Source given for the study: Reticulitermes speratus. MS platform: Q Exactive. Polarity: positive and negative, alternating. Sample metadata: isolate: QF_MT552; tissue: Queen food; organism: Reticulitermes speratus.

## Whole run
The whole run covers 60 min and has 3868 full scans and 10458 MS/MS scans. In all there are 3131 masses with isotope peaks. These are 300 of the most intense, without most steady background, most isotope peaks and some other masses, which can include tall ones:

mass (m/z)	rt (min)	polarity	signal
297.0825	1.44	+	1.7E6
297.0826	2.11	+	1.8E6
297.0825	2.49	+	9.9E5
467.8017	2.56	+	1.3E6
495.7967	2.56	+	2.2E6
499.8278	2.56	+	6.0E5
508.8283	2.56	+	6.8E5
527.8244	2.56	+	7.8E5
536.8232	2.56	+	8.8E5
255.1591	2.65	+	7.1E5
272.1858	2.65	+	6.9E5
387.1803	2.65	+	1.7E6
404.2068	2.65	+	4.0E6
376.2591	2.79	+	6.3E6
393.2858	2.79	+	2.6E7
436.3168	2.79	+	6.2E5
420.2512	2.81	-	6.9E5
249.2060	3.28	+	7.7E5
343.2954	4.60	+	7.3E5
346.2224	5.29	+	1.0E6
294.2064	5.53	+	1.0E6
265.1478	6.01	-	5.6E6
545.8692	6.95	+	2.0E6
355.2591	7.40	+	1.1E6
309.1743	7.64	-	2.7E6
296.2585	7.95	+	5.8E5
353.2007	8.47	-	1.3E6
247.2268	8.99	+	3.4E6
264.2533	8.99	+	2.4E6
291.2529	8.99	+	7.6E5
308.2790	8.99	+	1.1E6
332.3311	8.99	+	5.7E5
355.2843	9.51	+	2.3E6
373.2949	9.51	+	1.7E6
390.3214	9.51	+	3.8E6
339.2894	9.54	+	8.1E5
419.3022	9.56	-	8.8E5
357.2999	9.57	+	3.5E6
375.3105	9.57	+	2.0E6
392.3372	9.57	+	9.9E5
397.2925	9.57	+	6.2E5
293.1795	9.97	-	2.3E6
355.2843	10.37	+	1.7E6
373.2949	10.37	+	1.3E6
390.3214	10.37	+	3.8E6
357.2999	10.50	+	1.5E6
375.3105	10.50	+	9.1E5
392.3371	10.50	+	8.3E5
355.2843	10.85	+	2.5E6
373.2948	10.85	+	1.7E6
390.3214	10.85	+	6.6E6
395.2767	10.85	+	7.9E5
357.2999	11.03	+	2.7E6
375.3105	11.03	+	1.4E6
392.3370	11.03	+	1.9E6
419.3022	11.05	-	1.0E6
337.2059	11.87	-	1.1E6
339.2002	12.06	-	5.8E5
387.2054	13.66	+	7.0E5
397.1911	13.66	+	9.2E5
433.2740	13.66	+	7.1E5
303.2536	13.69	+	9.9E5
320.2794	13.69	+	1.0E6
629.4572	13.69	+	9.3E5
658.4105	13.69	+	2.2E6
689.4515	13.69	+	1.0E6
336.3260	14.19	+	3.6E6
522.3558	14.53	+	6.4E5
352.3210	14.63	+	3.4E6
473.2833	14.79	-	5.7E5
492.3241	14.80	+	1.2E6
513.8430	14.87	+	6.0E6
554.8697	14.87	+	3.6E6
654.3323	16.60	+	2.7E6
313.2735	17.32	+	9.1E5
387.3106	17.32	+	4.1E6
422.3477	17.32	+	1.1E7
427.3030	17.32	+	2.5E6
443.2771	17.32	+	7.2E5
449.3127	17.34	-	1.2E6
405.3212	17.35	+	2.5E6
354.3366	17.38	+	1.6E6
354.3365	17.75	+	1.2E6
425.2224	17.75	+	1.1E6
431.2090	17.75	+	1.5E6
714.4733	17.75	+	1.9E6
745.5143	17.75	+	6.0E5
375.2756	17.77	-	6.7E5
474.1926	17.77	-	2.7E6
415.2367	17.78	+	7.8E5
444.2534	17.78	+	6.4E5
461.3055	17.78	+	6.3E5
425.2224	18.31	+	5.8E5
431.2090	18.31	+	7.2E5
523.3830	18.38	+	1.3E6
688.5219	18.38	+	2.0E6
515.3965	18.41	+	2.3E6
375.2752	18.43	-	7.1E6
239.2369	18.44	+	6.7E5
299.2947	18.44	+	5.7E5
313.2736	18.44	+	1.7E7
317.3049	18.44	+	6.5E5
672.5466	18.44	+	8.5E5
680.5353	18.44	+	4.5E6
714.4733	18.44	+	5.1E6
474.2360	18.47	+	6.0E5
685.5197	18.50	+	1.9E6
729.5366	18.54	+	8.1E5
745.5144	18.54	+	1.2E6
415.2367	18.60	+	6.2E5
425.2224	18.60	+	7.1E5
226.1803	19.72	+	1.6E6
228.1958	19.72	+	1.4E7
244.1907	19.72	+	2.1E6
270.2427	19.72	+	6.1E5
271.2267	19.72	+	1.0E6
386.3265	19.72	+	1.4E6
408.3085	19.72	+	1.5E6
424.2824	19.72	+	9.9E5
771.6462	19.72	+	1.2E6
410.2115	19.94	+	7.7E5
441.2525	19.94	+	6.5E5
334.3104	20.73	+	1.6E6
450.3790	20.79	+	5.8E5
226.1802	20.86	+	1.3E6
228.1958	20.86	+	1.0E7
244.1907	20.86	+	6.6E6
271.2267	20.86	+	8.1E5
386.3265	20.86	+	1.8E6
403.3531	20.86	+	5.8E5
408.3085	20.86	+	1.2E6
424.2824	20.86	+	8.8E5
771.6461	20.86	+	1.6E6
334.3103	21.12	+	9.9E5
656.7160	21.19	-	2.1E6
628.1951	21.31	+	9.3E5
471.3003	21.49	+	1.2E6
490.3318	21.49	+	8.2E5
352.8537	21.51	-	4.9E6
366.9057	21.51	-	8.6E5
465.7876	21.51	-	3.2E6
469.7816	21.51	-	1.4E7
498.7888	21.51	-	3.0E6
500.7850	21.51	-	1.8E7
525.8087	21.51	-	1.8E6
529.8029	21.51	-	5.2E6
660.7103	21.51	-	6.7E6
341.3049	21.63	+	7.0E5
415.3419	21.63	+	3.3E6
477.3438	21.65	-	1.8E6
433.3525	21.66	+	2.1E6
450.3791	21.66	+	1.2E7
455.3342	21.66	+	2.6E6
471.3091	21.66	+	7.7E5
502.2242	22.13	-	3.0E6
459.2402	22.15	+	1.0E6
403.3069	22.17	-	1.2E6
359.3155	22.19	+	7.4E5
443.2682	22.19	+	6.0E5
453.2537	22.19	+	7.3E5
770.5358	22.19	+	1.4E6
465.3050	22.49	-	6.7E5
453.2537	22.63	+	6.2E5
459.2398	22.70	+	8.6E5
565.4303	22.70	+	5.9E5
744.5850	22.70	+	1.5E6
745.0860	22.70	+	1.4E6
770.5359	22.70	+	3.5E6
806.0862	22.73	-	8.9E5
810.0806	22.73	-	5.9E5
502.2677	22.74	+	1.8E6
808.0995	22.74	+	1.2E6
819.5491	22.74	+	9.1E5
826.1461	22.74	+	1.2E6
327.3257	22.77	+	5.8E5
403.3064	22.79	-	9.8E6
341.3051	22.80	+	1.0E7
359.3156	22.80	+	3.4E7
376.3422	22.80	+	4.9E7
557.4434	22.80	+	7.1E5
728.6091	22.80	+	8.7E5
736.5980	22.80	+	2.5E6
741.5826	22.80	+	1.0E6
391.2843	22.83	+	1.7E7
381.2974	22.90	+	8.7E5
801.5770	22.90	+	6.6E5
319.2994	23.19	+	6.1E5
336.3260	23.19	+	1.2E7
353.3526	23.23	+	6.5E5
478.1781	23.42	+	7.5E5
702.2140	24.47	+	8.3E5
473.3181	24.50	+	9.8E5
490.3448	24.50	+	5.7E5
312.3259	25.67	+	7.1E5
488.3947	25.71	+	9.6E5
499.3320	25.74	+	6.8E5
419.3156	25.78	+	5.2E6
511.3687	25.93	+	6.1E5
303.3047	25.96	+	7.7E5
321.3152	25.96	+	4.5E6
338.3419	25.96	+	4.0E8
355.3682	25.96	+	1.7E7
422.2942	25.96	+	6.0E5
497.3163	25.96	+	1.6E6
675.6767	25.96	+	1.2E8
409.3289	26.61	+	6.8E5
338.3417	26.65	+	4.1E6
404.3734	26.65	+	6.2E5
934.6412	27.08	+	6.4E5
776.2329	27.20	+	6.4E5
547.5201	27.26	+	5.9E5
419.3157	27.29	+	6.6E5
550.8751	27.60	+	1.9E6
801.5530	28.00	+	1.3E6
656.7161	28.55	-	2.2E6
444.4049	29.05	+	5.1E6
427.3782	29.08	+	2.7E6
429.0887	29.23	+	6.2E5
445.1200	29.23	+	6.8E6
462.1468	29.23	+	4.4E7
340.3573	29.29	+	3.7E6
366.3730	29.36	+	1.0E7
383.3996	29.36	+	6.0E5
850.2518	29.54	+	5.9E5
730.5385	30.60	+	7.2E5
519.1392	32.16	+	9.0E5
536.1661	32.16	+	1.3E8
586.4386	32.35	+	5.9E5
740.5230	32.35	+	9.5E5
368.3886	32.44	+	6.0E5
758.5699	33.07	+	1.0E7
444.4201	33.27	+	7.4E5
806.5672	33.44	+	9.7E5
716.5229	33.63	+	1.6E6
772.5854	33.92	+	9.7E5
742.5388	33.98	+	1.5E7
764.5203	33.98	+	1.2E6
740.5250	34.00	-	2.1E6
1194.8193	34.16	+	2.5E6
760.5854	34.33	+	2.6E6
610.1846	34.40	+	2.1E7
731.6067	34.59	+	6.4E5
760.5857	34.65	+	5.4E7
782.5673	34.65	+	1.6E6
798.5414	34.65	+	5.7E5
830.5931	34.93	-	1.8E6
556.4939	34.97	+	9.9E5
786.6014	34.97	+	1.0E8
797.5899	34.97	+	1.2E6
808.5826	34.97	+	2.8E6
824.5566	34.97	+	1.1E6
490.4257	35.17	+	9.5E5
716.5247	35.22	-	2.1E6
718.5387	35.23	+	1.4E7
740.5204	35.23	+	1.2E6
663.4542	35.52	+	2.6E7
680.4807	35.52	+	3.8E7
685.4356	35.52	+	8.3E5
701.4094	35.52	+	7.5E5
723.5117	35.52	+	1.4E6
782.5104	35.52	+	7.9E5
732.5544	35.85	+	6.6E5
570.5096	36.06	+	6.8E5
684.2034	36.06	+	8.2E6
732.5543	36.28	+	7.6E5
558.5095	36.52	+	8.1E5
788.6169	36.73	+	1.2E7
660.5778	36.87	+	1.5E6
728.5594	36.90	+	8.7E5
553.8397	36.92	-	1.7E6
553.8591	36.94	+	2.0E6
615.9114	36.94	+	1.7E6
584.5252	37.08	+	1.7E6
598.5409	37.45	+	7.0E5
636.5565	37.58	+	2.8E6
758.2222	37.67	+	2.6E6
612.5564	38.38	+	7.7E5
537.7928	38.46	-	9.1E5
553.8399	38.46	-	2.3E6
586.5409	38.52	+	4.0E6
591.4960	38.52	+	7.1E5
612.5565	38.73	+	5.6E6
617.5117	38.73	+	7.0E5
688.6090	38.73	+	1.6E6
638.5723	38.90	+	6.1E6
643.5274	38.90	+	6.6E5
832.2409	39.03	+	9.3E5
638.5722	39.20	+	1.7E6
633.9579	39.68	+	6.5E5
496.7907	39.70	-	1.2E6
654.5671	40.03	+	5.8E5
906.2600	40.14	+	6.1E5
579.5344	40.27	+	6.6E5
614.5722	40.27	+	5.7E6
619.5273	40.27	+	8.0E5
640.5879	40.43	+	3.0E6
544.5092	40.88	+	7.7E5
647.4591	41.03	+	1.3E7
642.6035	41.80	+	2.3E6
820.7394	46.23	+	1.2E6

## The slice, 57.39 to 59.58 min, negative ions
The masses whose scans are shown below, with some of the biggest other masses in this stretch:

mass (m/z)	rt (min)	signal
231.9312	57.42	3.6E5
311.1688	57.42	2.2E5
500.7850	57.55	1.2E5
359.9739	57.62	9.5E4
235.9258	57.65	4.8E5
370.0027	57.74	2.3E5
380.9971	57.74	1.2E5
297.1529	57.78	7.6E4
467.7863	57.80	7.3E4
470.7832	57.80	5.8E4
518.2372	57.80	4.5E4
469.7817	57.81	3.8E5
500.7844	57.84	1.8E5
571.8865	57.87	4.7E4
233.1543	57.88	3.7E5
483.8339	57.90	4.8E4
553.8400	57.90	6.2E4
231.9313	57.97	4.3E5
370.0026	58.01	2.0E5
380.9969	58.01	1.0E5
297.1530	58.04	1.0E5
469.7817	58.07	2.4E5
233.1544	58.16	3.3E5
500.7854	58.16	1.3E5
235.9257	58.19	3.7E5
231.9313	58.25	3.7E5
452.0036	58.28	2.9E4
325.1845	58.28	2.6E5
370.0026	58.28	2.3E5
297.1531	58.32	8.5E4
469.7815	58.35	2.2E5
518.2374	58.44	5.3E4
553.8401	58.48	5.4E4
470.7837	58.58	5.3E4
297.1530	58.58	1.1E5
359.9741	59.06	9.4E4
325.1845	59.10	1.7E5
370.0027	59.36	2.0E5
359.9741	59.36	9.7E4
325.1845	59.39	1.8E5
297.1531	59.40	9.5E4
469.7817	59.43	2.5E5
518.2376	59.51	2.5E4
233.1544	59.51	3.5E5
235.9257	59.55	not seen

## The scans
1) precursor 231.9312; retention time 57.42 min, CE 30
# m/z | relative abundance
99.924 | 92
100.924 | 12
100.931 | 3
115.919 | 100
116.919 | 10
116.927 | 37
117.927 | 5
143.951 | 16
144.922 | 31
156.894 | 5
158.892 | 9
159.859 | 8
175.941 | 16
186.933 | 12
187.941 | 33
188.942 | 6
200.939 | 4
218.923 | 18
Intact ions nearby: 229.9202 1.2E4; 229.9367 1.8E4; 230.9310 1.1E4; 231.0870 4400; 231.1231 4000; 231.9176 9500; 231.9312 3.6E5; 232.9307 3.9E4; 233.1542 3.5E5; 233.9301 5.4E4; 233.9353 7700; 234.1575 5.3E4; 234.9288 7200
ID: Likely inorganic or metal-containing ion.

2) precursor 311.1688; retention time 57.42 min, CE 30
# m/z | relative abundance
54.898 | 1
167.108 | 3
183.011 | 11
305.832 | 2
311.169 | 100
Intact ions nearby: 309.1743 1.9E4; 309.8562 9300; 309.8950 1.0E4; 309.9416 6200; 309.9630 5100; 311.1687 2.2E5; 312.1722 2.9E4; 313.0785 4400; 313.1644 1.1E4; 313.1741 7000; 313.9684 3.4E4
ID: Best ion formula, uncertain: C17H27O3S-.

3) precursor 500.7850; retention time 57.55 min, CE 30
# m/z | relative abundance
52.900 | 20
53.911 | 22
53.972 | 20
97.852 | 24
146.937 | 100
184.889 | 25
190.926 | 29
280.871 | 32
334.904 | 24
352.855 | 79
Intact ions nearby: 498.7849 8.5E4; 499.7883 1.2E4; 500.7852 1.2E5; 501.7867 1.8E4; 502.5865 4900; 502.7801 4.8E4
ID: Likely inorganic or metal-containing ion.

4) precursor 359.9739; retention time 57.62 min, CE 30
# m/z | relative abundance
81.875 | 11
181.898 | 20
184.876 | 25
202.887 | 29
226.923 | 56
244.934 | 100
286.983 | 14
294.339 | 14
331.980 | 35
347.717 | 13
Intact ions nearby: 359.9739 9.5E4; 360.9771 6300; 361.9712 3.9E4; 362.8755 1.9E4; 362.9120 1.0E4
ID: Likely inorganic or metal-containing ion.

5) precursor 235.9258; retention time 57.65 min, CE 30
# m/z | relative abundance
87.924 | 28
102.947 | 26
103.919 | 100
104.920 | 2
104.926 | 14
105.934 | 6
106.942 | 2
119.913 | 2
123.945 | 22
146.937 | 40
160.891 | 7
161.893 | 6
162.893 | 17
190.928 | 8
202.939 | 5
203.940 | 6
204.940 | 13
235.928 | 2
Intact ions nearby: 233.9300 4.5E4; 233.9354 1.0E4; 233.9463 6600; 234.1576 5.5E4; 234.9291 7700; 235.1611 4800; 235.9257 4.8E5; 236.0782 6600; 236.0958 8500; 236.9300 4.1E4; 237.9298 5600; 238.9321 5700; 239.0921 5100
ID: Likely inorganic or metal-containing ion.

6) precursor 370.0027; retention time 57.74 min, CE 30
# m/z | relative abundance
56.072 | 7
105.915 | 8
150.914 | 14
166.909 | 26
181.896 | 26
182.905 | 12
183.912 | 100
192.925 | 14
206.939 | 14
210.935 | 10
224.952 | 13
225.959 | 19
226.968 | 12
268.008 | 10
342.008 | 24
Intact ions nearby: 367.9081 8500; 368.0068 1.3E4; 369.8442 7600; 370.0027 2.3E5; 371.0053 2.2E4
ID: Likely inorganic or metal-containing ion.

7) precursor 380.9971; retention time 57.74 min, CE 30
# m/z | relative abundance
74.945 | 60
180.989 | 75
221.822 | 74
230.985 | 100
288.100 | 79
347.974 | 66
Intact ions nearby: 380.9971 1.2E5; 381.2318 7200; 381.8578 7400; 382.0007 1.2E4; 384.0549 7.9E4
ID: Likely inorganic or metal-containing ion.

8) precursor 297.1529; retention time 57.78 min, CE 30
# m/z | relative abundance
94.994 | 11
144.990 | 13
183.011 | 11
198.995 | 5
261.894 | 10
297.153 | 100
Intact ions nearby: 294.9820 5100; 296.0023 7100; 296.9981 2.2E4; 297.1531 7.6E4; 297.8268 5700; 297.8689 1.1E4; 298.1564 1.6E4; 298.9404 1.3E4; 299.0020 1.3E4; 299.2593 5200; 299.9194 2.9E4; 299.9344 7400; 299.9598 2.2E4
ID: Best ion formula, uncertain: C16H25O3S-.

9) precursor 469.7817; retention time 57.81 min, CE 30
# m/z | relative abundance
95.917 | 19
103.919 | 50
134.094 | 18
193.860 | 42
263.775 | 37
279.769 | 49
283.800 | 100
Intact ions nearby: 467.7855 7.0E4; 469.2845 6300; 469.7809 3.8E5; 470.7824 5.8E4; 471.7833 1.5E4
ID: Likely inorganic or metal-containing ion.

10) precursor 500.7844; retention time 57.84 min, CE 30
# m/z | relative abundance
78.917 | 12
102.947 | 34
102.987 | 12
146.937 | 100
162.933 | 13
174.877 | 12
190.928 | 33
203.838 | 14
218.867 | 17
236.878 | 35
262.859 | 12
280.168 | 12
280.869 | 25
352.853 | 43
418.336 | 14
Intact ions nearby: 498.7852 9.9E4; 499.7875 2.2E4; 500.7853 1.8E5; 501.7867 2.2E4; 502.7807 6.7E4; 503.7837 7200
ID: Likely inorganic or metal-containing ion.

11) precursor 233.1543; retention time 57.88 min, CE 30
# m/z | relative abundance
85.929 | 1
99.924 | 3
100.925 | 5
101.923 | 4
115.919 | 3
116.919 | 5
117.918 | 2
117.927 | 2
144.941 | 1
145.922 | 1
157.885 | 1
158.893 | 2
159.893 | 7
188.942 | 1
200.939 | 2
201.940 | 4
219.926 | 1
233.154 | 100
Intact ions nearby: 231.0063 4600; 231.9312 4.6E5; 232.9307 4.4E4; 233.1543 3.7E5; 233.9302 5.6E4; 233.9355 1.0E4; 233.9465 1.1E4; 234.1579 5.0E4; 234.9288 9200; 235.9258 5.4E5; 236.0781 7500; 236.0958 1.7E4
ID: Likely inorganic or metal-containing ion.

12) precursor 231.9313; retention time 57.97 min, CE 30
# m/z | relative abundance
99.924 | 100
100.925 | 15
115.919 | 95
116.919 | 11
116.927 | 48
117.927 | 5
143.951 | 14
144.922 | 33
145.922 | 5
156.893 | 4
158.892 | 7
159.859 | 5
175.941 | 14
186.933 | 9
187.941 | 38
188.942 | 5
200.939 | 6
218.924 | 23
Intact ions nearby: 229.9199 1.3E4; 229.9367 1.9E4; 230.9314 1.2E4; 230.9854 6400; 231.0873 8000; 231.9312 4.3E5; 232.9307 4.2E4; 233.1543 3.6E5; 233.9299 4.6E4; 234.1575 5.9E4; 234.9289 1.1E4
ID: Likely inorganic or metal-containing ion.

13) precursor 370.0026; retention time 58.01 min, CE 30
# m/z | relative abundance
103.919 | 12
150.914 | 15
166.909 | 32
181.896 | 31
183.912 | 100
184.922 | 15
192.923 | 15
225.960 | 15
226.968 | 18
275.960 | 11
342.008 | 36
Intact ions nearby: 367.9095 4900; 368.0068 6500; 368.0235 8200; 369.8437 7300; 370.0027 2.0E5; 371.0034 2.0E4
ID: Likely inorganic or metal-containing ion.

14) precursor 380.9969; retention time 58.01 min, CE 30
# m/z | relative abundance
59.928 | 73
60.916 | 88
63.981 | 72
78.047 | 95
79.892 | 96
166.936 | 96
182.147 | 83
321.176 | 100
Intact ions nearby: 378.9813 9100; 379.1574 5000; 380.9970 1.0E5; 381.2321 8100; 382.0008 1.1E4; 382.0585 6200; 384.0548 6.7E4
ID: Likely inorganic or metal-containing ion.

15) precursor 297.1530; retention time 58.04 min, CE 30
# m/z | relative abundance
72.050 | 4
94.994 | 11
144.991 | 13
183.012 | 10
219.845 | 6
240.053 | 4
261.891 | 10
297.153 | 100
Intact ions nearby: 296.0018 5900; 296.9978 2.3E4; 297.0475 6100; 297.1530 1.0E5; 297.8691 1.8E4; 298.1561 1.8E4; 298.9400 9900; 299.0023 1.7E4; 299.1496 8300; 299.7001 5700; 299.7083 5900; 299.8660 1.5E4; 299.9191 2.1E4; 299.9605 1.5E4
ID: Best ion formula, uncertain: C16H25O3S-.

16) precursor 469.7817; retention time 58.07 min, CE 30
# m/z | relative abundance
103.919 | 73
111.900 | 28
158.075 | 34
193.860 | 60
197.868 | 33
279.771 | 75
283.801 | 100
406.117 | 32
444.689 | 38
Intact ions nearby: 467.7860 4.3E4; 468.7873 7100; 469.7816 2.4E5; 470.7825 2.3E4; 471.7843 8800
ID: Likely inorganic or metal-containing ion.

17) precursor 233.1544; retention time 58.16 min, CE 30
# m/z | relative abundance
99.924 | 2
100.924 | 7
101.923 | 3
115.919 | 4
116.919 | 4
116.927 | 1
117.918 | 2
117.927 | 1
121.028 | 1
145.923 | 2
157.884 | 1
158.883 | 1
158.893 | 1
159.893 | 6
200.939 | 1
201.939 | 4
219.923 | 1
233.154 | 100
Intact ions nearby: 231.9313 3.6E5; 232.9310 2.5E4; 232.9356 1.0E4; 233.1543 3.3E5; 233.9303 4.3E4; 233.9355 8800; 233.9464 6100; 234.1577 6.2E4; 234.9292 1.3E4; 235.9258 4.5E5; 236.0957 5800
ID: Likely inorganic or metal-containing ion.

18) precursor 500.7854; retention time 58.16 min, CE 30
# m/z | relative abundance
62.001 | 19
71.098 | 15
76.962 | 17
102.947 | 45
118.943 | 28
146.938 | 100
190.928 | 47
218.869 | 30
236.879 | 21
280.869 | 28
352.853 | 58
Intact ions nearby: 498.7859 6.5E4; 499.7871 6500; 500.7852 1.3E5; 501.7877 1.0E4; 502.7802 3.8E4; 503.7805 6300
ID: Likely inorganic or metal-containing ion.

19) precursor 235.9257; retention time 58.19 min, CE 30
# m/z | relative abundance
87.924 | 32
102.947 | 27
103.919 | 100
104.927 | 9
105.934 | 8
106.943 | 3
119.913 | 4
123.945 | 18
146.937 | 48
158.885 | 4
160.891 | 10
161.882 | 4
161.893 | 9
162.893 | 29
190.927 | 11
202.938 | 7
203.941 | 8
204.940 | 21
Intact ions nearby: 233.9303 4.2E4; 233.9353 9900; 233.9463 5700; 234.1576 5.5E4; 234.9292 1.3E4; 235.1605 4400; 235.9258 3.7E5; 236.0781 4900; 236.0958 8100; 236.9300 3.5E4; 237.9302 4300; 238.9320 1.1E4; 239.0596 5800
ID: Likely inorganic or metal-containing ion.

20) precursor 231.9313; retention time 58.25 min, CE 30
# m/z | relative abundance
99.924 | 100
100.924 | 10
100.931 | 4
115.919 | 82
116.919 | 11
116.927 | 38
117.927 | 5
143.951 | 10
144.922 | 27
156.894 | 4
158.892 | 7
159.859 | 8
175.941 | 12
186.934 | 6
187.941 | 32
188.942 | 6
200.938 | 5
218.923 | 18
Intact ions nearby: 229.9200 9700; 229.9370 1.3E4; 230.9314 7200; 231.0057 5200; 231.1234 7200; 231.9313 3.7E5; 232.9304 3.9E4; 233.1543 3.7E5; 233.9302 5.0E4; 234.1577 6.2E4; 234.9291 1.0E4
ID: Likely inorganic or metal-containing ion.

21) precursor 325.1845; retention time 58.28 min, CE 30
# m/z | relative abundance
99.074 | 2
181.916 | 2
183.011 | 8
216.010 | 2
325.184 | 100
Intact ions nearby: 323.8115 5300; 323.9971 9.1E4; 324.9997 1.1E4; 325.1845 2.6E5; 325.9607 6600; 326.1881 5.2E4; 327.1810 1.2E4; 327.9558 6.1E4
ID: Best ion formula, uncertain: C18H29O3S-.

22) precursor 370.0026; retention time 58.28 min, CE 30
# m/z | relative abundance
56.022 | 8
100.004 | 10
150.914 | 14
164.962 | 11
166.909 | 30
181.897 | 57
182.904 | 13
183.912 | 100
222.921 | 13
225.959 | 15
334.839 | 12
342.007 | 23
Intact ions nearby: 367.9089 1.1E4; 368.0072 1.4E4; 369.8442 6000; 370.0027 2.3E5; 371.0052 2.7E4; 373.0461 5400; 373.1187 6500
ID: Likely inorganic or metal-containing ion.

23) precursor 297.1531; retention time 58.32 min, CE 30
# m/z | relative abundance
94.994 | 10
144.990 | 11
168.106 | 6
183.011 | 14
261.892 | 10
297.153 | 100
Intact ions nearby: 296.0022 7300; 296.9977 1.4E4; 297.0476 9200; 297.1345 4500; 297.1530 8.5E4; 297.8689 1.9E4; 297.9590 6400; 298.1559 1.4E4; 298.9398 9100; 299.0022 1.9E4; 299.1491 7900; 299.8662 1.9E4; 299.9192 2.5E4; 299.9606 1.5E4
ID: Best ion formula, uncertain: C16H25O3S-.

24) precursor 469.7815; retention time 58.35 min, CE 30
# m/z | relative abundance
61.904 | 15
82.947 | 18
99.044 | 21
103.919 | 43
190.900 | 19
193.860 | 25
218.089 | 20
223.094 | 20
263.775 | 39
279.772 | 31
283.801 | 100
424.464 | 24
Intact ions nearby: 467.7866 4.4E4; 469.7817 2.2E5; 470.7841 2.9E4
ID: Likely inorganic or metal-containing ion.

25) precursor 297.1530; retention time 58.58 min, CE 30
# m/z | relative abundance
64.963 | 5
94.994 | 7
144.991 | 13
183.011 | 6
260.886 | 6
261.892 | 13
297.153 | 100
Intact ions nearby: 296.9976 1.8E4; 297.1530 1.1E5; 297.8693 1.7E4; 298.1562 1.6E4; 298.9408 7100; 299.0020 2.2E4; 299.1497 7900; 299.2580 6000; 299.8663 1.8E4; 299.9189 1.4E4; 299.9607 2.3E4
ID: Best ion formula, uncertain: C16H25O3S-.

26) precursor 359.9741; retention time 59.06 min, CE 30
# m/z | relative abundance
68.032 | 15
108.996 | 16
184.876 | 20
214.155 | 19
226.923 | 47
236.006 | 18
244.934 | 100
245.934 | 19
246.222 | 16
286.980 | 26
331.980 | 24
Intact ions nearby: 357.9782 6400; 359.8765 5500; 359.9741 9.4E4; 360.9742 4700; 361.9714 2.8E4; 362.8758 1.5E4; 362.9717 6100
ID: Likely inorganic or metal-containing ion.

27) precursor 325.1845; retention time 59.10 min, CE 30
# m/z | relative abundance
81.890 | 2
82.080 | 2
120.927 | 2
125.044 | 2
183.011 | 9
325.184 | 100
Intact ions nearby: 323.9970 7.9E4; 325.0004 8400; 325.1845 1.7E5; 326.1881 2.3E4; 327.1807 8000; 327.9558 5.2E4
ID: Best ion formula, uncertain: C18H29O3S-.

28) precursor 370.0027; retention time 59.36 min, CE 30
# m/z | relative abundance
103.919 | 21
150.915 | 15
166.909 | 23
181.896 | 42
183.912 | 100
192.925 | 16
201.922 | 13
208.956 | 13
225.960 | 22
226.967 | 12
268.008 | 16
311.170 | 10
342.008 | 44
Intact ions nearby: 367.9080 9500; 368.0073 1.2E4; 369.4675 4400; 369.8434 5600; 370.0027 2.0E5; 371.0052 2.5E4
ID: Likely inorganic or metal-containing ion.

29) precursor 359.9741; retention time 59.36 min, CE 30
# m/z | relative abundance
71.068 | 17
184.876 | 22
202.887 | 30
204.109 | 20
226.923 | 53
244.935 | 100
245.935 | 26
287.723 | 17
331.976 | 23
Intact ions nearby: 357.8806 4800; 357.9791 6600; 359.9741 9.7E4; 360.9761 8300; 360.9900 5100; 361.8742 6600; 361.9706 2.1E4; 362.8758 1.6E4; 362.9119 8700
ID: Likely inorganic or metal-containing ion.

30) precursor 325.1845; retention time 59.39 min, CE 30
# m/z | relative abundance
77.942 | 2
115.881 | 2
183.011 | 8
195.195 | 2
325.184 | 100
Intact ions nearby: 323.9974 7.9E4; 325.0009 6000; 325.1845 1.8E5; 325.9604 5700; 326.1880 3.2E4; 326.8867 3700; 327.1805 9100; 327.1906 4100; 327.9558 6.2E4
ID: Best ion formula, uncertain: C18H29O3S-.

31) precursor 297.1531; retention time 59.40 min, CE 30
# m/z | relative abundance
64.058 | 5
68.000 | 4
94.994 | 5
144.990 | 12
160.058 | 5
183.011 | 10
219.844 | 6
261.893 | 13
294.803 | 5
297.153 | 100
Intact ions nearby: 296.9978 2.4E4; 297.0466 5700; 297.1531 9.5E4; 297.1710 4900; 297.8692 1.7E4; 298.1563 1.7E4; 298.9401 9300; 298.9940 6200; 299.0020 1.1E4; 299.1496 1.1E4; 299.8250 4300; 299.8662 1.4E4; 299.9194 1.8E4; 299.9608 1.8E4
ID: Best ion formula, uncertain: C16H25O3S-.

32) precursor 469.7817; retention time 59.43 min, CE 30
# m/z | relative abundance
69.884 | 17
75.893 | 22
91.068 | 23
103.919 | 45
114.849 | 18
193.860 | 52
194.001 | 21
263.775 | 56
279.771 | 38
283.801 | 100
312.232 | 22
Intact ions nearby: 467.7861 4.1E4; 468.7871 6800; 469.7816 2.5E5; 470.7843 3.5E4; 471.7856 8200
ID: Likely inorganic or metal-containing ion.

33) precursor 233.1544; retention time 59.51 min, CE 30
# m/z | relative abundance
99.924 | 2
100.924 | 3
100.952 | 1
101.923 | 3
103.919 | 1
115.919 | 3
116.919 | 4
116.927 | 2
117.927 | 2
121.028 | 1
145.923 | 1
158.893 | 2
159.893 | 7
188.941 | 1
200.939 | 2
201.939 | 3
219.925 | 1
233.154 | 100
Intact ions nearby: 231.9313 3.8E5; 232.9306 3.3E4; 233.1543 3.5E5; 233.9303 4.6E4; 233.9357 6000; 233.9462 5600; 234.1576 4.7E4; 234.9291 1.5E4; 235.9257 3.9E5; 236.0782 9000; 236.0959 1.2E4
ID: Likely inorganic or metal-containing ion.

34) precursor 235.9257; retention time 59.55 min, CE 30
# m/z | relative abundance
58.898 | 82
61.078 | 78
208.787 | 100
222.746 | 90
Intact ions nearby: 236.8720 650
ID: Likely inorganic or metal-containing ion.

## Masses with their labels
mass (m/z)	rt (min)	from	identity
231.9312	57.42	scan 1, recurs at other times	probably an inorganic or metal-containing ion (perhaps background, or a peak's tail)
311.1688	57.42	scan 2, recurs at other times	tentatively C17H27O3S- (perhaps background, or a peak's tail)
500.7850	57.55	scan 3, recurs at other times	probably an inorganic or metal-containing ion (perhaps background, or a peak's tail)
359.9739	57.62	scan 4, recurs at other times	probably an inorganic or metal-containing ion (perhaps background, or a peak's tail)
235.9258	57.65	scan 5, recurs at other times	probably an inorganic or metal-containing ion (perhaps background, or a peak's tail)
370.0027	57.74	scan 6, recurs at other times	probably an inorganic or metal-containing ion (perhaps background, or a peak's tail)
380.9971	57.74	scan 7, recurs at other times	probably an inorganic or metal-containing ion (perhaps background, or a peak's tail)
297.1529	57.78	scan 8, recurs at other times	tentatively C16H25O3S- (perhaps background, or a peak's tail)
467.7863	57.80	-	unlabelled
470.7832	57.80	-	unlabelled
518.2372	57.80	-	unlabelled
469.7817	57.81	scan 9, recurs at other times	probably an inorganic or metal-containing ion (perhaps background, or a peak's tail)
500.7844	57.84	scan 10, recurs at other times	probably an inorganic or metal-containing ion (perhaps background, or a peak's tail)
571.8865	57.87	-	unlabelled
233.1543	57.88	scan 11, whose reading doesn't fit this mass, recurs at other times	unlabelled (perhaps background, or a peak's tail)
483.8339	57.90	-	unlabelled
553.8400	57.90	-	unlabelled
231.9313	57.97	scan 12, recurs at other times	probably an inorganic or metal-containing ion (perhaps background, or a peak's tail)
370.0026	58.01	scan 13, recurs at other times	probably an inorganic or metal-containing ion (perhaps background, or a peak's tail)
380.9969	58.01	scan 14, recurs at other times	probably an inorganic or metal-containing ion (perhaps background, or a peak's tail)
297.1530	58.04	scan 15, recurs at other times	tentatively C16H25O3S- (perhaps background, or a peak's tail)
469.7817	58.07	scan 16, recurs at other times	probably an inorganic or metal-containing ion (perhaps background, or a peak's tail)
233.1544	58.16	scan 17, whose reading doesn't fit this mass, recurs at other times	unlabelled (perhaps background, or a peak's tail)
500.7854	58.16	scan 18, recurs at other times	probably an inorganic or metal-containing ion (perhaps background, or a peak's tail)
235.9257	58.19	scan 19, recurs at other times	probably an inorganic or metal-containing ion (perhaps background, or a peak's tail)
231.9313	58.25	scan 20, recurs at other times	probably an inorganic or metal-containing ion (perhaps background, or a peak's tail)
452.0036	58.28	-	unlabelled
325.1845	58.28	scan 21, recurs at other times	tentatively C18H29O3S- (perhaps background, or a peak's tail)
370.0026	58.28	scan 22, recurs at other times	probably an inorganic or metal-containing ion (perhaps background, or a peak's tail)
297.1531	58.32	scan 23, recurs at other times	tentatively C16H25O3S- (perhaps background, or a peak's tail)
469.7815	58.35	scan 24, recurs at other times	probably an inorganic or metal-containing ion (perhaps background, or a peak's tail)
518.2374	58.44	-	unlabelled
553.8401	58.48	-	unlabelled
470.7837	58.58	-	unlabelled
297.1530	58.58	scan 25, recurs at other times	tentatively C16H25O3S- (perhaps background, or a peak's tail)
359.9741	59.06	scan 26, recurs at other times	probably an inorganic or metal-containing ion (perhaps background, or a peak's tail)
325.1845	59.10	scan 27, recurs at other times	tentatively C18H29O3S- (perhaps background, or a peak's tail)
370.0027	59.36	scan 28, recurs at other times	probably an inorganic or metal-containing ion (perhaps background, or a peak's tail)
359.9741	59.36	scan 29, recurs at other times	probably an inorganic or metal-containing ion (perhaps background, or a peak's tail)
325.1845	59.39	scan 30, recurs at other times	tentatively C18H29O3S- (perhaps background, or a peak's tail)
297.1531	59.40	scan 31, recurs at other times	tentatively C16H25O3S- (perhaps background, or a peak's tail)
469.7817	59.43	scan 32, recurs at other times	probably an inorganic or metal-containing ion (perhaps background, or a peak's tail)
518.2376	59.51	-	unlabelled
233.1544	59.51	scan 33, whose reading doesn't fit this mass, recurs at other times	unlabelled (perhaps background, or a peak's tail)
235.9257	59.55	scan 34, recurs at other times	probably an inorganic or metal-containing ion (not in the survey scan, so doubtful) (perhaps background, or a peak's tail)